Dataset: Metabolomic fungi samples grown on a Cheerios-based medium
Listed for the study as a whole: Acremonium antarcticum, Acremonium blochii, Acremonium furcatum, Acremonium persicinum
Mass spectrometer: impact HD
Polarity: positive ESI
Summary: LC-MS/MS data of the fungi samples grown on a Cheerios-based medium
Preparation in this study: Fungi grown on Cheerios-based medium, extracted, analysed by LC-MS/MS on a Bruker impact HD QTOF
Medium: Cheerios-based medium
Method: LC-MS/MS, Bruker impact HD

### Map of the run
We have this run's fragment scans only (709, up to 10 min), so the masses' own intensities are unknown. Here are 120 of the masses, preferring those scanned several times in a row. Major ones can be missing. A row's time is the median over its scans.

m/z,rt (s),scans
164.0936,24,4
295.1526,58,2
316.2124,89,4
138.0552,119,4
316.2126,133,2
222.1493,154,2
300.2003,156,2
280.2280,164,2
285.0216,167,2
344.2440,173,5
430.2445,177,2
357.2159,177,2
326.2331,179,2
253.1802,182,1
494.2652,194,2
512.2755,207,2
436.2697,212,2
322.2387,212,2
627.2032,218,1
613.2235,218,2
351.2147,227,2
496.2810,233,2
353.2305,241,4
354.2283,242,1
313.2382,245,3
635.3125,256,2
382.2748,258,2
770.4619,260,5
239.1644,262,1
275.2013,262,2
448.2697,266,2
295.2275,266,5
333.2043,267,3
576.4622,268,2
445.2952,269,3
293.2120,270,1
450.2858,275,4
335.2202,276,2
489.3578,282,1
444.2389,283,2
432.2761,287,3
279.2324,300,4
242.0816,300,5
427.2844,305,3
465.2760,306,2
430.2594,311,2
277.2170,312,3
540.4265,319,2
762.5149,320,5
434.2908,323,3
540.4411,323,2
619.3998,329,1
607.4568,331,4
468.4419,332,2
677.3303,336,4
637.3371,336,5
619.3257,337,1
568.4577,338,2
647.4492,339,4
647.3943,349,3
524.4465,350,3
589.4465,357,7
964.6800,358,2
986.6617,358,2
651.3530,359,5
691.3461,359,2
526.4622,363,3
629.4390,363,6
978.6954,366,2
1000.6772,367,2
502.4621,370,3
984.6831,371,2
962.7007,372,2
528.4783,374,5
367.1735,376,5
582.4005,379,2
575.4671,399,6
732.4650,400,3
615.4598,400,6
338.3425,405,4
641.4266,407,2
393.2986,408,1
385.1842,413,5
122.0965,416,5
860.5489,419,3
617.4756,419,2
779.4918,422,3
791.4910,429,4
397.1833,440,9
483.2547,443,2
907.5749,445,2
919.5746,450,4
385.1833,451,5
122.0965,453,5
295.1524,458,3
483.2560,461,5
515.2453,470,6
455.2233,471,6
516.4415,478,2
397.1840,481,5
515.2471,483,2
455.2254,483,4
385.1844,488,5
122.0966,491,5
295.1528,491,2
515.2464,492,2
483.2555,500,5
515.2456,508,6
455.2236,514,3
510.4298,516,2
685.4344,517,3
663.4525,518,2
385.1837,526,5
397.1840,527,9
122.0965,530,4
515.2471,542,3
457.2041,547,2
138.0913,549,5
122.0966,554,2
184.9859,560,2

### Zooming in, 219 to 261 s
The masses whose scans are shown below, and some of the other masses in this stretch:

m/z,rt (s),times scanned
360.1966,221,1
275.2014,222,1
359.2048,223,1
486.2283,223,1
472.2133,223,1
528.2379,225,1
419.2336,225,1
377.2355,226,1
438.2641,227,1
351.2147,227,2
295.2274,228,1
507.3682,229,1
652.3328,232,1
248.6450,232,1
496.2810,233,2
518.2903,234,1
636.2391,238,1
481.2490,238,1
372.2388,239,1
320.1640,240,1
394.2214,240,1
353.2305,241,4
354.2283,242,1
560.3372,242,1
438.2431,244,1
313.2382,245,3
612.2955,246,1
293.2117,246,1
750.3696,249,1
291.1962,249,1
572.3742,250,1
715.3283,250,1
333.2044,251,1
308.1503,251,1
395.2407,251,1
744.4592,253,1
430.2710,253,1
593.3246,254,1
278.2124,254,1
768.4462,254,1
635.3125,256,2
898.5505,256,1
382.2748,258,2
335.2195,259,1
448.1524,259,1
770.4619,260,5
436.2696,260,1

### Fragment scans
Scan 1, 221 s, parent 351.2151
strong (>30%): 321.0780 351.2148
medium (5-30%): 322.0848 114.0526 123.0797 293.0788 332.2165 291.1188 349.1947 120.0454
Not annotated.

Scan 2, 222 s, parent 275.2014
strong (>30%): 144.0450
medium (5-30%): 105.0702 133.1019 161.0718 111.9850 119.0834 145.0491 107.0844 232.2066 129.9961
Peaks explained: 133.1019 C10H13+, 105.0702 C8H9+. The ion is C18H27O2+. Much of the strong signal is not assigned to this ion.

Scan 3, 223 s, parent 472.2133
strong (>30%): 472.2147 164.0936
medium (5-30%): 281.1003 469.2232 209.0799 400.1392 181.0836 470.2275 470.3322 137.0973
Unassigned.

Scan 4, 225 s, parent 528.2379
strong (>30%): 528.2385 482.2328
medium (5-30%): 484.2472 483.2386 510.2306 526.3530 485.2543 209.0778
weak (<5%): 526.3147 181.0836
Losses from the precursor: CO2 to 484.2472, CH2O2 to 482.2328.

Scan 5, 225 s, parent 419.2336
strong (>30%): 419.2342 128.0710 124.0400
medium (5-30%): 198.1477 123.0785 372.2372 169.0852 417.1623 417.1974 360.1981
Low-mass fragments fit 128.0710 C6H10NO2+, 124.0400 C6H6NO2+.

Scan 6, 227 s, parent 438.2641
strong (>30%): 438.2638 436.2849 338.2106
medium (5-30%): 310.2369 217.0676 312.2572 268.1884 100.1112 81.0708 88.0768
No confident match or formula.

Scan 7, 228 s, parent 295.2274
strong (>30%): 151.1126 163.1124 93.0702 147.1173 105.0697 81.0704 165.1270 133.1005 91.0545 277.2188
Fragment formulas: 163.1124 C11H15O+, 151.1126 C10H15O+, 93.0702 C7H9+. The ion is C18H31O3+. (p = 1.00)

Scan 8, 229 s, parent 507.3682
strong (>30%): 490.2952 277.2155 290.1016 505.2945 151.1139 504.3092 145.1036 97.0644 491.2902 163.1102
Assigned product ions: 277.2155 C18H29O2+, 97.0644 C6H9O+. Tentative composition C30H51O6+.

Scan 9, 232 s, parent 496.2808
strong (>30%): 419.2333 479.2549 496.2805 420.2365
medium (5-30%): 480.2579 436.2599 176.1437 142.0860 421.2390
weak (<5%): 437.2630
Assigned ions: 479.2549 C24H41NaO6P+, 176.1437 C12H18N+, 142.0860 C7H12NO2+. C24H44NNaO6P+ fits the precursor's mass; [M+Na]+ of C24H44NO6P. Structure not assigned.

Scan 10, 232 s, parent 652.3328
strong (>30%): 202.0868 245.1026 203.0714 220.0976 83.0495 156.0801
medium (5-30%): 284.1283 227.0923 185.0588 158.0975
Low-mass fragments fit 83.0495 C5H7O+.

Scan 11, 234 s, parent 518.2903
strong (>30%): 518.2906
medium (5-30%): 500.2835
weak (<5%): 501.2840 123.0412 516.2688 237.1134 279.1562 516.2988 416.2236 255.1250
Not annotated.

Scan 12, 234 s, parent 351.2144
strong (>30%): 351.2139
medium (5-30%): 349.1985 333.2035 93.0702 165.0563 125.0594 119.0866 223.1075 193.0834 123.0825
Losses from the precursor: H2O to 333.2035. Tentative composition C18H32NaO5+. This spectrum alone may not be enough to confirm it.

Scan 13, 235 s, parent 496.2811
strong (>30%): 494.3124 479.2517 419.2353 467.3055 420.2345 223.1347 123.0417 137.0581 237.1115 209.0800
Unknown.

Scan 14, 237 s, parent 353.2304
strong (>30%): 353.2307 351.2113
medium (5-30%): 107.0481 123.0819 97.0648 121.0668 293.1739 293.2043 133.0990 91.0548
Tentative composition C18H34NaO5+. A better scan would help confirm this.

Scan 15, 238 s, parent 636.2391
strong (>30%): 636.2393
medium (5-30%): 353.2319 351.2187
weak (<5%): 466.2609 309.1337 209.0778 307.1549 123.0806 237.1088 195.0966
No annotation.

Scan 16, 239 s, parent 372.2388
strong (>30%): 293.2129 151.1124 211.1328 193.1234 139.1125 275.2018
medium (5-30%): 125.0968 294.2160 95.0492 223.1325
Tentative composition C19H34NO6+. Another ion of the same compound would help confirm this. (p = 0.72)

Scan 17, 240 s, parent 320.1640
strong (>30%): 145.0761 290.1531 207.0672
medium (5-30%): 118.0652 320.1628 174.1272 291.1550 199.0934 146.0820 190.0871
Losses from the precursor: CH2O to 290.1531. Low-mass fragments fit 174.1272 C12H16N+, 145.0761 C9H9N2+, 118.0652 C8H8N+. Ranked ion formulas (unconfirmed): C13H26N3O4S+ 0.28.

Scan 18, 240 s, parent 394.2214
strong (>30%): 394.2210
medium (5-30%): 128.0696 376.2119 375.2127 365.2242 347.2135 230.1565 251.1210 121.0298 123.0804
Losses from the precursor: H2O to 376.2119.

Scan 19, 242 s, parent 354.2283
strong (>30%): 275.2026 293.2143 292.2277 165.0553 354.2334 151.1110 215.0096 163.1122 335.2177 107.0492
Assigned ions: 292.2277 C18H30NO2+, 165.0553 C9H9O3+, 163.1122 C11H15O+. Tentative composition C19H32NO5+.

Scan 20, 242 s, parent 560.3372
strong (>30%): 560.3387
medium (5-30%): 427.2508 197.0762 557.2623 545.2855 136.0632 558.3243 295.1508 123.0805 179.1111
Not annotated.

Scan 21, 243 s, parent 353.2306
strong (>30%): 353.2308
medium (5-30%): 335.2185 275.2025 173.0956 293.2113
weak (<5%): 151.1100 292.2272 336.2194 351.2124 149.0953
Tentative composition C18H34NaO5+.

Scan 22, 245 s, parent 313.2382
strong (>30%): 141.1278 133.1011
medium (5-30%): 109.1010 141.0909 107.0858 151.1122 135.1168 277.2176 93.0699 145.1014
Losses from the precursor: 2 H2O to 277.2176. The ion is C18H33O4+. A better scan would help confirm this. (p = 0.94)

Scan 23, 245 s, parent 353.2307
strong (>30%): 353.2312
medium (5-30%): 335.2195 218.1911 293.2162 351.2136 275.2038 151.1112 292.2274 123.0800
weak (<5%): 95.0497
Losses from the precursor: H2O to 335.2195. Tentative composition C18H34NaO5+. A better scan would help confirm this.

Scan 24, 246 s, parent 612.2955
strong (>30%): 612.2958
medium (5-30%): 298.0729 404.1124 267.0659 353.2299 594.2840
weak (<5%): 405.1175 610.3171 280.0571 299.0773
Losses from the precursor: H2O to 594.2840.

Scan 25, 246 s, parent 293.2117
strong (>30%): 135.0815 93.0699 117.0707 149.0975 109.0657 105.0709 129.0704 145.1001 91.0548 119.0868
The ion is C18H29O3+. (p = 1.00)

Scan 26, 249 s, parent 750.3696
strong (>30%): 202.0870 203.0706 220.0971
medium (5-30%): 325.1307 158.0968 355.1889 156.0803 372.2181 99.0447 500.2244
Low-mass fragments fit 158.0968 C11H12N+, 156.0803 C11H10N+, 99.0447 C5H7O2+.

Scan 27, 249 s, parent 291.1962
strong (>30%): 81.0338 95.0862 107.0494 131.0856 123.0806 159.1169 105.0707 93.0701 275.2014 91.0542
Fragment formulas: 159.1169 C12H15+, 131.0856 C10H11+, 107.0494 C7H7O+, 105.0707 C8H9+, 95.0862 C7H11+, 81.0338 C5H5O+. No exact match. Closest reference: FA 18:3;O2 ([M+H-H2O]+ 293.2111), shifted by -2.0157 (-H2). Ion formula C18H27O3+. The scaffold is a hypothesis.

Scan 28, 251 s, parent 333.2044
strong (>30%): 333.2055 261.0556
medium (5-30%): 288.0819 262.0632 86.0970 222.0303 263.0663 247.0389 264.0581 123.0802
Low-mass fragments fit 86.0970 C5H12N+.

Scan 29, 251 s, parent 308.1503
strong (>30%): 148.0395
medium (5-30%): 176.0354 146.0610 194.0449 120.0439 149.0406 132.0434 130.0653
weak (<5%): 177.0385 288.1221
Peaks explained: 176.0354 C9H6NO3+, 148.0395 C8H6NO2+. Ion C16H22NO5+, likely [M+H]+ of C16H21NO5; structure open. (p = 0.71)

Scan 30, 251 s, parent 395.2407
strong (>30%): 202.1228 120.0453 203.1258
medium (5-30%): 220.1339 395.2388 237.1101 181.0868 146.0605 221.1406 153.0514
No confident match or formula.

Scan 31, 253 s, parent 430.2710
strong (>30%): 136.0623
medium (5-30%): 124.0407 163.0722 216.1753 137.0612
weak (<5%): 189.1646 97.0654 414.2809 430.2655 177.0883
Tentative composition C24H36N3O4+.

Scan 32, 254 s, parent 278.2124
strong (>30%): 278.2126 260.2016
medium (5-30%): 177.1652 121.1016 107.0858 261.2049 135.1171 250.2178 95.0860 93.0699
Fragments: 260.2016 C17H26NO+, 135.1171 C10H15+, 121.1016 C9H13+, 107.0858 C8H11+. The ion is C17H28NO2+. (p = 0.96).
Ranked candidates for C17H27NO2 [M+H]+:
  Stenine, CCC1C2CCCCN3CCC(C4C(C)C(=O)OC14)C23 (21%)
  something else (79%)

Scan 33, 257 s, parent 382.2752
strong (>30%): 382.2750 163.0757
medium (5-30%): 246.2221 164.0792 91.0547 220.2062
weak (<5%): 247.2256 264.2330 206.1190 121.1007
Assigned ions: 246.2221 C17H28N+, 163.0757 C10H11O2+, 91.0547 C7H7+. Tentative composition C25H36NO2+. (p = 0.59)

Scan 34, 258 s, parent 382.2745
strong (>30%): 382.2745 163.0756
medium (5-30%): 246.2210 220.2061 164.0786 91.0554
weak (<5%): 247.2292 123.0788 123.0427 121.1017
Fragments: 246.2210 C17H28N+, 220.2061 C15H26N+, 163.0756 C10H11O2+, 121.1017 C9H13+. Tentative composition C25H36NO2+. (p = 0.59)

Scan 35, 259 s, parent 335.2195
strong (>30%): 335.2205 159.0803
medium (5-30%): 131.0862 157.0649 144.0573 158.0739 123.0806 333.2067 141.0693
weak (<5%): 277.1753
Tentatively the lipid FA 18:2;O2 (C18H32O4, [M+Na]+). A better scan would help confirm this. (p = 0.51)

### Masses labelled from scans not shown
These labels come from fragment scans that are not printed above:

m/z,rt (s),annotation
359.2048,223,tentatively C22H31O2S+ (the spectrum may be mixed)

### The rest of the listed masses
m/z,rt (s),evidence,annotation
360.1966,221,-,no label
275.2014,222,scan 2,probably C18H27O2+ (the spectrum may be mixed)
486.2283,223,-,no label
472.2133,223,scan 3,no label
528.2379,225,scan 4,no label
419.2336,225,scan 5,no label
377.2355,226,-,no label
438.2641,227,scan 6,no label
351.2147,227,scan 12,tentatively C18H32NaO5+
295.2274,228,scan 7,C18H31O3+
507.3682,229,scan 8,tentatively C30H51O6+
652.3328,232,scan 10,no label
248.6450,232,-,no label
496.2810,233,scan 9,probably C24H44NO6P [M+Na]+
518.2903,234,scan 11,no label
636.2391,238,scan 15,no label
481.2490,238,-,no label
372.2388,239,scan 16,tentatively C19H34NO6+
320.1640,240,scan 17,no label
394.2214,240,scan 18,no label
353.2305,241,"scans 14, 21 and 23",tentatively C18H34NaO5+
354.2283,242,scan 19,tentatively C19H32NO5+
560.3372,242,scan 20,no label
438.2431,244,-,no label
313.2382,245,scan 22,probably C18H33O4+
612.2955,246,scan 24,no label
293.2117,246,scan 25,C18H29O3+
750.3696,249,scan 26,no label
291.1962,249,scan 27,C18H27O3+
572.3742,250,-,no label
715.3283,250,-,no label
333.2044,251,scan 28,no label
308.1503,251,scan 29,probably C16H21NO5 [M+H]+
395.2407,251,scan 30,no label
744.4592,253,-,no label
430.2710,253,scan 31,tentatively C24H36N3O4+
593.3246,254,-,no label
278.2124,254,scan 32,C17H28NO2+
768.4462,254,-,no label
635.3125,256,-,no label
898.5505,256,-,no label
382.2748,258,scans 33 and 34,tentatively C25H36NO2+
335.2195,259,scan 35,"tentatively FA 18:2;O2, C18H32O4 [M+Na]+"
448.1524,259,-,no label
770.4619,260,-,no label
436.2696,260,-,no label